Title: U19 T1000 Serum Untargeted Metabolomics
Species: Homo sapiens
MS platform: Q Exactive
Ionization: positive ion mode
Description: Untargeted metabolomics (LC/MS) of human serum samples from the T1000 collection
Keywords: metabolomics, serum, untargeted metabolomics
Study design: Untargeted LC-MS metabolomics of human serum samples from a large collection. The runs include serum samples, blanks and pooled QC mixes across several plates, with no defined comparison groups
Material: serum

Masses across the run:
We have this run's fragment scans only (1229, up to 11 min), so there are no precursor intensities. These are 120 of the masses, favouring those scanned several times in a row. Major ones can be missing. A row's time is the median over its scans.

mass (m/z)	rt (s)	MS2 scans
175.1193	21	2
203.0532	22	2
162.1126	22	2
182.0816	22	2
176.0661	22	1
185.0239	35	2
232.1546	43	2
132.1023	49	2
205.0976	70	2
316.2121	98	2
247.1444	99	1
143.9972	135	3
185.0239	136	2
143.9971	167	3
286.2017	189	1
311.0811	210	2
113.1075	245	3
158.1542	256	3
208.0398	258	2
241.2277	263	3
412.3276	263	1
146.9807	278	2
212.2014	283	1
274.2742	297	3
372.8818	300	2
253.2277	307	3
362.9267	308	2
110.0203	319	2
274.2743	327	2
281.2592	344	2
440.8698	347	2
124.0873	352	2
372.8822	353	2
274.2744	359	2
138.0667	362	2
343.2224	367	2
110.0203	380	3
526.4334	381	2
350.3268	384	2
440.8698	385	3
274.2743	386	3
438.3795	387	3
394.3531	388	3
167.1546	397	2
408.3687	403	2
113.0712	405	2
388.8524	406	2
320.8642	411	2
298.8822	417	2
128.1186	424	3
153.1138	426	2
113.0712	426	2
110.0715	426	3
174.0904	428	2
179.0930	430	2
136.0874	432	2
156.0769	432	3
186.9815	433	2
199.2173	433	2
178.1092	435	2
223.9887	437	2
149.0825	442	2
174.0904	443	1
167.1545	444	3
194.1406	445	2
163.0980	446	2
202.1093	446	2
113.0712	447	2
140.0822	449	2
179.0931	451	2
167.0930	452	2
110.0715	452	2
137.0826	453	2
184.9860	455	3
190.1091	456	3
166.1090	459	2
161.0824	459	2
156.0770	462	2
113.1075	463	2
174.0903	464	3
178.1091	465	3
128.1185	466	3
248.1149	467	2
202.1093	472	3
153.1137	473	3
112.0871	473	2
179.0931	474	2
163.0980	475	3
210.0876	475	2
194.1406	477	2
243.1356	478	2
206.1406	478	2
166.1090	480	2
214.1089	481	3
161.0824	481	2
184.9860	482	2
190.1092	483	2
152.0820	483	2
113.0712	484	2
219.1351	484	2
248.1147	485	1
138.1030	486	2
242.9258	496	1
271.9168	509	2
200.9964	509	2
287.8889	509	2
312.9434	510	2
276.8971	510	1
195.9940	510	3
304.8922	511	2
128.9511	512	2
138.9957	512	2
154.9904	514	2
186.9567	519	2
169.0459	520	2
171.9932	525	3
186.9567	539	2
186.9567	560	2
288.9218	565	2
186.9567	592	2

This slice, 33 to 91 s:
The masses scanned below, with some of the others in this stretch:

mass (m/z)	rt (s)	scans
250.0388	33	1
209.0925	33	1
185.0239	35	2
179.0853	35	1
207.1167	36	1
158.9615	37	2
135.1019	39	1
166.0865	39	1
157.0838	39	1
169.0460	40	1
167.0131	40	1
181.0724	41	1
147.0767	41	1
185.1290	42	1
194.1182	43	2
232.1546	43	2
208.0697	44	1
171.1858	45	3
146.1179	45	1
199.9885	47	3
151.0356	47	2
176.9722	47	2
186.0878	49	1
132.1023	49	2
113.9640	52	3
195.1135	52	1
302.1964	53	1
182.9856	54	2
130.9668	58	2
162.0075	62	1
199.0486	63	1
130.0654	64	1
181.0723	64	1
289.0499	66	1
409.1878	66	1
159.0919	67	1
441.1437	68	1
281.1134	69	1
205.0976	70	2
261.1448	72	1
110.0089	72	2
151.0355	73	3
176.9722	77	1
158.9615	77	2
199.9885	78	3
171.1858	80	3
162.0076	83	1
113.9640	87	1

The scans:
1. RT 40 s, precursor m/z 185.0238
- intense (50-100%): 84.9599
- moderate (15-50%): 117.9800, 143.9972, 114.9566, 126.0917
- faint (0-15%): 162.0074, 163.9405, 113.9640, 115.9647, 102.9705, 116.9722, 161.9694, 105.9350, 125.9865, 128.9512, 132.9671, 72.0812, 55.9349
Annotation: Likely inorganic or metal-containing ion.

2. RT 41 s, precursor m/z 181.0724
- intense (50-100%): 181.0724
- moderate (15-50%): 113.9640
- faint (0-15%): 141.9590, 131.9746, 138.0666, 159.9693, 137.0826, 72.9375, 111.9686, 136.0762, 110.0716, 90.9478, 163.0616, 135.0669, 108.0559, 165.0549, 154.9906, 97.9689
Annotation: The ion is C7H9N4O2+.

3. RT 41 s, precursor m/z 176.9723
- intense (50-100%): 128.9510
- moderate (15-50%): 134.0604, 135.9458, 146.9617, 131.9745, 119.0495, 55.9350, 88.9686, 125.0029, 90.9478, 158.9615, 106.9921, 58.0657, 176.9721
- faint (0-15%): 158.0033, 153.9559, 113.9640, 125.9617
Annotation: Likely inorganic or metal-containing ion.

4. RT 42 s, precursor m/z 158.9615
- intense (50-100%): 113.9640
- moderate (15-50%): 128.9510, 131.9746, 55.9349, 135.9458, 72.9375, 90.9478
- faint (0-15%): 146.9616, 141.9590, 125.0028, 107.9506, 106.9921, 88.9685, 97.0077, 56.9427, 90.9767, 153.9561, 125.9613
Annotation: Likely salt cluster ion.

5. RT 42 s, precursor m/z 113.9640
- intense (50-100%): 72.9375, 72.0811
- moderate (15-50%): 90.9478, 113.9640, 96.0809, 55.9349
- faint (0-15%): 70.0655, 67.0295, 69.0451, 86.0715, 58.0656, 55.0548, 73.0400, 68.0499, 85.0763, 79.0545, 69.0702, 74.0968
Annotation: Reads as iron adduct ion (FeC2H4NO+). A better scan would help confirm this.

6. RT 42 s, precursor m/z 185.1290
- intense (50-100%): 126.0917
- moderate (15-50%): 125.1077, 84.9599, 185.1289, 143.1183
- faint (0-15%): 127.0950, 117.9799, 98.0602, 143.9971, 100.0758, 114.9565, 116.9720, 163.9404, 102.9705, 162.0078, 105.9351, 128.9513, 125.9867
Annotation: [M+H]+ of C9H16N2O2; best candidate, uncertain: N-[3-(2-oxopyrrolidin-1-yl)propyl]acetamide, CC(=O)NCCCN1CCCC1=O.
Peaks: 98.0602 C5H8NO+ (C4H9NO lost); 100.0758 C5H10NO+ (C4H7NO lost); 125.1077 C7H13N2+ (C2H4O2 lost); 126.0917 C7H12NO+ (C2H5NO lost); 143.1183 C7H15N2O+ (C2H2O lost); 185.1289 precursor
Chance of each structure for C9H16N2O2 [M+H]+: N-[3-(2-oxopyrrolidin-1-yl)propyl]acetamide, CC(=O)NCCCN1CCCC1=O 0.51; none of these 0.49

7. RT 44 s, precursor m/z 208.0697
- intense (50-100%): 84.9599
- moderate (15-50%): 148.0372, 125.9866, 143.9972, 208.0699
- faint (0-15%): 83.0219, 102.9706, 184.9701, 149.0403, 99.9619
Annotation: Best ion formula, uncertain: C7H11N3NaO3+. Another ion of the same compound would help confirm this. Much of the strong signal is not assigned to this ion.

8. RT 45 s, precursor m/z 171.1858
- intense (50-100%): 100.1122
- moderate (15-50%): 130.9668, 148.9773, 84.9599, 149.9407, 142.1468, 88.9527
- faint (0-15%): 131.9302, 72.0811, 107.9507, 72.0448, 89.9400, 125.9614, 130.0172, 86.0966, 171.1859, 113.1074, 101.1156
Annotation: Best ion formula, uncertain: C10H23N2+. Much of the strong signal is not assigned to this ion.

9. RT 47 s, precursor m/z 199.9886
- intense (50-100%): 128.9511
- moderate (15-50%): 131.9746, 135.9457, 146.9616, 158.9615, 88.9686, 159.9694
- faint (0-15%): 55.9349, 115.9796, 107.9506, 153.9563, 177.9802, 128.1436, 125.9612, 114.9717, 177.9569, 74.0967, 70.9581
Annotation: Likely inorganic or metal-containing ion.

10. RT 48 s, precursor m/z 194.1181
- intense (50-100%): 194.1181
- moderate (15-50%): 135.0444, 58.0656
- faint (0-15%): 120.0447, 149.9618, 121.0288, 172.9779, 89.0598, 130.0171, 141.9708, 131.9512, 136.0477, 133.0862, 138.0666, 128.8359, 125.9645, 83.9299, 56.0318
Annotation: Best ion formula, uncertain: C11H16NO2+.
Peaks: 58.0656 C3H8N+; 120.0447 C7H6NO+ (C4H10O lost); 121.0288 C7H5O2+ (C4H11N lost); 135.0444 C8H7O2+ (C3H9N lost); 194.1181 precursor
Chance of each structure for C11H16NO2 [M]+: (3-carboxyphenyl)methyl-trimethylazanium, C[N+](C)(C)Cc1cccc(C(=O)O)c1 0.39; (4-carboxyphenyl)methyl-trimethylazanium, C[N+](C)(C)Cc1ccc(C(=O)O)cc1 0.05; none of these 0.56

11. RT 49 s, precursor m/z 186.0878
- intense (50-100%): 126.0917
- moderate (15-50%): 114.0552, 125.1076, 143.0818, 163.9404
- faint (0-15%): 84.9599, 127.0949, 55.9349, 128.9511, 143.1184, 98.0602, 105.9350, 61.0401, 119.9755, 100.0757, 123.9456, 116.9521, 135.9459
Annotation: Likely formula C7H11N3O3 ([M+H]+, ion C7H12N3O3+).

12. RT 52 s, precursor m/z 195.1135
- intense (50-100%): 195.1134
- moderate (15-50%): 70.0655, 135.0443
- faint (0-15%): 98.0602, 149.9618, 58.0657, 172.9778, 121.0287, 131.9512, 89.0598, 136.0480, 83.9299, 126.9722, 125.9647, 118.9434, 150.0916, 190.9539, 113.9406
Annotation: [M+H]+ of C10H14N2O2; a weak lead is O=C1C2CCCN2C(=O)C2CCCN12 or something close to it.
Peaks: 58.0657 C3H8N+; 70.0655 C4H8N+; 98.0602 C5H8NO+ (C5H7NO lost); 121.0287 C7H5O2+ (C3H10N2 lost); 135.0443 C8H7O2+ (C2H8N2 lost); 150.0916 C9H12NO+ (CH3NO lost); 195.1134 precursor

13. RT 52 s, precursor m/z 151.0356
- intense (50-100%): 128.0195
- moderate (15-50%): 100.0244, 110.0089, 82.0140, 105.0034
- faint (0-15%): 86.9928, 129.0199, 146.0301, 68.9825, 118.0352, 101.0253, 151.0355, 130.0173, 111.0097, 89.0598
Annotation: Reads as magnesium adduct ion (MgC5H7N2O2+).

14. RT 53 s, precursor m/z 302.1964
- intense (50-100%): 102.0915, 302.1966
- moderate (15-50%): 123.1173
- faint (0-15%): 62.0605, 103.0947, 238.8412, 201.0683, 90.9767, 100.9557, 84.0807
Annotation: [M+H]+ of C15H27NO5; best candidate, uncertain: CC1(C)CC(OC(=O)CCC(=O)O)CC(C)(C)N1CCO.
Peaks: 62.0605 C2H8NO+; 84.0807 C5H10N+; 102.0915 C5H12NO+; 123.1173 C9H15+; 302.1966 precursor
Chance of each structure for C15H27NO5 [M+H]+: CC1(C)CC(OC(=O)CCC(=O)O)CC(C)(C)N1CCO 0.63; CC1(C)CC(O)CC(C)(C)N1CCOC(=O)CCC(=O)O 0.05; CCON1C(C)(C)CC(OC(=O)CCC(=O)O)CC1(C)C 0.04; CC(O)N1C(C)(C)CC(OC(=O)CCC(=O)O)CC1(C)C 0.03; none of these 0.25

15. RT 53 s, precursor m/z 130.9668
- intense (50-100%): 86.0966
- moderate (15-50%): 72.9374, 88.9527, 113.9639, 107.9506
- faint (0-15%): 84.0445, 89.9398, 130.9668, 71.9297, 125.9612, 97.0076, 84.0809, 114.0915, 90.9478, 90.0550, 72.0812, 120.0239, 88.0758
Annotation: Reads as iron adduct ion (FeC2H5NO2+).

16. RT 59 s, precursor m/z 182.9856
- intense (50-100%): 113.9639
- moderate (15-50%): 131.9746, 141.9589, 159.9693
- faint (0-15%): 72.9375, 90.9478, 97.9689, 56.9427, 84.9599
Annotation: Likely inorganic or metal-containing ion.

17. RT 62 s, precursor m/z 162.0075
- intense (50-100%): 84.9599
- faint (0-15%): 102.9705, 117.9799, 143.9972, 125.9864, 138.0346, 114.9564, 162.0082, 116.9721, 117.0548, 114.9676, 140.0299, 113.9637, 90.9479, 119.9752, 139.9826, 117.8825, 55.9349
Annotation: Likely inorganic or metal-containing ion.

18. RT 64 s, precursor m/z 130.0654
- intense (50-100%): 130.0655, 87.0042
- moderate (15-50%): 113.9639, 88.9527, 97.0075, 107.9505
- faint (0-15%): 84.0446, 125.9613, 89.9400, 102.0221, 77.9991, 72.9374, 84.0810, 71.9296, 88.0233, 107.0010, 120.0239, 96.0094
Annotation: Best ion formula, uncertain: C9H8N+. Possibly formed in the source. Much of the strong signal is not assigned to this ion.

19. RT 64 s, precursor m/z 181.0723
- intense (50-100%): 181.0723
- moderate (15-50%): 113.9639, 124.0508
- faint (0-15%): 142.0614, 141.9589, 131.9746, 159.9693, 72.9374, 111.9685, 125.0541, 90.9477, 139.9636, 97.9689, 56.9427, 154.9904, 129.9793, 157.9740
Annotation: The ion is C7H9N4O2+.

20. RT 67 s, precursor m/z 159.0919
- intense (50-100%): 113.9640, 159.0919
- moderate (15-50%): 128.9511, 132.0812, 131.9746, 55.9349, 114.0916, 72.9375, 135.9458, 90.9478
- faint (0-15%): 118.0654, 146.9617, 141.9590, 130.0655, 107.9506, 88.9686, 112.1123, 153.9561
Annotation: Best ion formula, uncertain: C10H11N2+. Much of the strong signal is not assigned to this ion.

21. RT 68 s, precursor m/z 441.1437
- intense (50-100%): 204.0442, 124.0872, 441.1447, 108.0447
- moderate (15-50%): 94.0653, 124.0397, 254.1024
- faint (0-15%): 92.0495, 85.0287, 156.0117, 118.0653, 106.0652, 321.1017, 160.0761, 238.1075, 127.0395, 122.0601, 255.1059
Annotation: Likely Cc1cc(C)nc(NS(=O)(=O)c2ccc(NC3OC(CO)C(O)C(O)C3O)cc2)n1 (C18H24N4O7S, [M+H]+).
Peaks: 85.0287 C4H5O2+; 92.0495 C6H6N+; 94.0653 C6H8N+; 106.0652 C7H8N+; 108.0447 C6H6NO+; 118.0653 C8H8N+; 122.0601 C7H8NO+; 124.0397 C6H6NO2+; 124.0872 C6H10N3+; 127.0395 C6H7O3+; 156.0117 C6H6NO2S+; 160.0761 C10H10NO+; 238.1075 C12H16NO4+; 254.1024 C12H16NO5+; 441.1447 precursor
Chance of each structure for C18H24N4O7S [M+H]+: Cc1cc(C)nc(NS(=O)(=O)c2ccc(NC3OC(CO)C(O)C(O)C3O)cc2)n1 0.72; none of these 0.28

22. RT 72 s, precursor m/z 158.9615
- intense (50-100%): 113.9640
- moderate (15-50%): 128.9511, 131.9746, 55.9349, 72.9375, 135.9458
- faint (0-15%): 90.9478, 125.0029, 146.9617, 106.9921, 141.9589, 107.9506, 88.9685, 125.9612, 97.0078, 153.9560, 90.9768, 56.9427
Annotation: Likely salt cluster ion.

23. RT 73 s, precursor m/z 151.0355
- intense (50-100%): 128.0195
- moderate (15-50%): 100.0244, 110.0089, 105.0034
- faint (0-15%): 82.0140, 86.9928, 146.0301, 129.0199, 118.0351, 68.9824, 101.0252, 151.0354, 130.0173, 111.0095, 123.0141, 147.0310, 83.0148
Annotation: Reads as magnesium adduct ion (MgC5H7N2O2+).

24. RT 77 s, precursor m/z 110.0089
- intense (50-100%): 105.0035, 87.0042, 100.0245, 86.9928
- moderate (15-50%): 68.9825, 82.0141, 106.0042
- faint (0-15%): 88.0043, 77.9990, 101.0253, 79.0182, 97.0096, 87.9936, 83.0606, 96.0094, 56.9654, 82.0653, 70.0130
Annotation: Reads as magnesium adduct ion (MgC3H4NO2+).

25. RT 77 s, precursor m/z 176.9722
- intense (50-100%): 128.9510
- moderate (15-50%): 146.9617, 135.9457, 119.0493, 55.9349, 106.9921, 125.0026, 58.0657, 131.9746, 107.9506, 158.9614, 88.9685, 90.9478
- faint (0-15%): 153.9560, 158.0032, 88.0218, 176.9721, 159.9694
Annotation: Likely inorganic or metal-containing ion.

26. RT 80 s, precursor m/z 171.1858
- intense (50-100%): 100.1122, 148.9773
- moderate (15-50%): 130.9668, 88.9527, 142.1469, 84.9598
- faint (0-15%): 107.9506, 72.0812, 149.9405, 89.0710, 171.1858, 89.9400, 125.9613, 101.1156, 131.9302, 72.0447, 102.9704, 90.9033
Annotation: Best ion formula, uncertain: C10H23N2+. Much of the strong signal is not assigned to this ion.

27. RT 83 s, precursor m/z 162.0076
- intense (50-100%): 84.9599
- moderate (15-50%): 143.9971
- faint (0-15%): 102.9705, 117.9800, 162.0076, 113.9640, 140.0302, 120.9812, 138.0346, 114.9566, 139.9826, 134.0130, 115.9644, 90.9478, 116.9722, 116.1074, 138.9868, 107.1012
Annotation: Likely inorganic or metal-containing ion.

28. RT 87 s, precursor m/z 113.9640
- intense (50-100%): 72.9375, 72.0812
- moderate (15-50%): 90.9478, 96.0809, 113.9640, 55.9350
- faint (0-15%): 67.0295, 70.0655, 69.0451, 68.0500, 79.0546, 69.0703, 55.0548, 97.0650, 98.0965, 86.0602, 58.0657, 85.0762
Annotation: Reads as iron adduct ion (FeC2H4NO+). A better scan would help confirm this.

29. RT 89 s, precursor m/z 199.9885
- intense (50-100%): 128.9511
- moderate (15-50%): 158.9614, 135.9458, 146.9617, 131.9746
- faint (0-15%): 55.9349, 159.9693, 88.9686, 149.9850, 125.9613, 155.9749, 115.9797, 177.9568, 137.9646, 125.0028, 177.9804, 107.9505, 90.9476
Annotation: Likely inorganic or metal-containing ion.

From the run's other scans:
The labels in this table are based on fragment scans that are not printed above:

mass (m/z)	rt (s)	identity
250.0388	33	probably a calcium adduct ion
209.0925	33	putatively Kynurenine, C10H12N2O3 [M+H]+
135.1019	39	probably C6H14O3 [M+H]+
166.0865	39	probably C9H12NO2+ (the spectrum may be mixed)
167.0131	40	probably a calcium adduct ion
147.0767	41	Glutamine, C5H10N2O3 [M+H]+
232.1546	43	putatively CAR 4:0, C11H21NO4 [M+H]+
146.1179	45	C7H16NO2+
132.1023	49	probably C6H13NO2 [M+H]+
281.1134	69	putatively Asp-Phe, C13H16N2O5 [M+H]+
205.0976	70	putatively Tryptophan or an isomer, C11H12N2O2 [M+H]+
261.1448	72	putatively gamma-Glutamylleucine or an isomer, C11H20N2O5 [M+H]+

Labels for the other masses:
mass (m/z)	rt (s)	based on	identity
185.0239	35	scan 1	probably an inorganic or metal-containing ion
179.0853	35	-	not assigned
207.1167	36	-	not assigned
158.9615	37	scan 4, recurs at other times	probably a salt cluster ion (perhaps background, or a peak's tail)
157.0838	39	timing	probably [M+Na]+ of the molecule that gives 135.1019 (C6H14O3)
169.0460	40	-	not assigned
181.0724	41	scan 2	probably C7H9N4O2+
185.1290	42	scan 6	tentatively N-[3-(2-oxopyrrolidin-1-yl)propyl]acetamide, C9H16N2O2 [M+H]+
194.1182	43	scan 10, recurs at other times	tentatively C11H16NO2+ (perhaps background, or a peak's tail)
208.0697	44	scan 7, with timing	probably [M+Na]+ of the molecule that gives 186.0878 (C7H11N3O3)
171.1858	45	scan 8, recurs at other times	tentatively C10H23N2+ (the spectrum may be mixed) (perhaps background, or a peak's tail)
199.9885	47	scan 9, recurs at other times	probably an inorganic or metal-containing ion (perhaps background, or a peak's tail)
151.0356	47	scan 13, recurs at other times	probably a magnesium adduct ion (perhaps background, or a peak's tail)
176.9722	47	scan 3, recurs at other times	probably an inorganic or metal-containing ion (perhaps background, or a peak's tail)
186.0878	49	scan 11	probably C7H11N3O3 [M+H]+
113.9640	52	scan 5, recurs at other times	probably an iron adduct ion (perhaps background, or a peak's tail)
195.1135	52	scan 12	tentatively O=C1C2CCCN2C(=O)C2CCCN12 or an isomer, C10H14N2O2 [M+H]+
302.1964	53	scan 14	tentatively CC1(C)CC(OC(=O)CCC(=O)O)CC(C)(C)N1CCO, C15H27NO5 [M+H]+, usually a lab contaminant
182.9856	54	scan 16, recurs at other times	probably an inorganic or metal-containing ion (perhaps background, or a peak's tail)
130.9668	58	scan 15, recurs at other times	probably an iron adduct ion (perhaps background, or a peak's tail)
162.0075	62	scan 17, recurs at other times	probably an inorganic or metal-containing ion (perhaps background, or a peak's tail)
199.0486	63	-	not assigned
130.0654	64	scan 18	tentatively C9H8N+ (the spectrum may be mixed)
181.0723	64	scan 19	probably C7H9N4O2+
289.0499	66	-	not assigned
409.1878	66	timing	probably [2M+H]+ of the molecule that gives 205.0976 (putatively Tryptophan or an isomer)
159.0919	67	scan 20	tentatively C10H11N2+ (the spectrum may be mixed)
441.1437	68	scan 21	likely Cc1cc(C)nc(NS(=O)(=O)c2ccc(NC3OC(CO)C(O)C(O)C3O)cc2)n1, C18H24N4O7S [M+H]+
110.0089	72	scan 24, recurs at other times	probably a magnesium adduct ion (perhaps background, or a peak's tail)
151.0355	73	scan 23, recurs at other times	probably a magnesium adduct ion (perhaps background, or a peak's tail)
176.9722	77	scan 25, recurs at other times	probably an inorganic or metal-containing ion (perhaps background, or a peak's tail)
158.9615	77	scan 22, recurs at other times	probably a salt cluster ion (perhaps background, or a peak's tail)
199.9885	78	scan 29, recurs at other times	probably an inorganic or metal-containing ion (perhaps background, or a peak's tail)
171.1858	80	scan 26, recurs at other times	tentatively C10H23N2+ (the spectrum may be mixed) (perhaps background, or a peak's tail)
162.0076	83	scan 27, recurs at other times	probably an inorganic or metal-containing ion (perhaps background, or a peak's tail)
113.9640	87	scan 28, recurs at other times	probably an iron adduct ion (perhaps background, or a peak's tail)

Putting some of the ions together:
- At 39 s, 2 masses probably come from one molecule, C6H14O3: 135.1019 [M+H]+ and 157.0838 [M+Na]+.
- At 49 s, 2 masses probably come from one molecule, C7H11N3O3: 186.0878 [M+H]+ and 208.0697 [M+Na]+.
- At 70 s, 2 masses probably come from one molecule, putatively Tryptophan or an isomer (C11H12N2O2): 205.0976 [M+H]+ and 409.1878 [2M+H]+.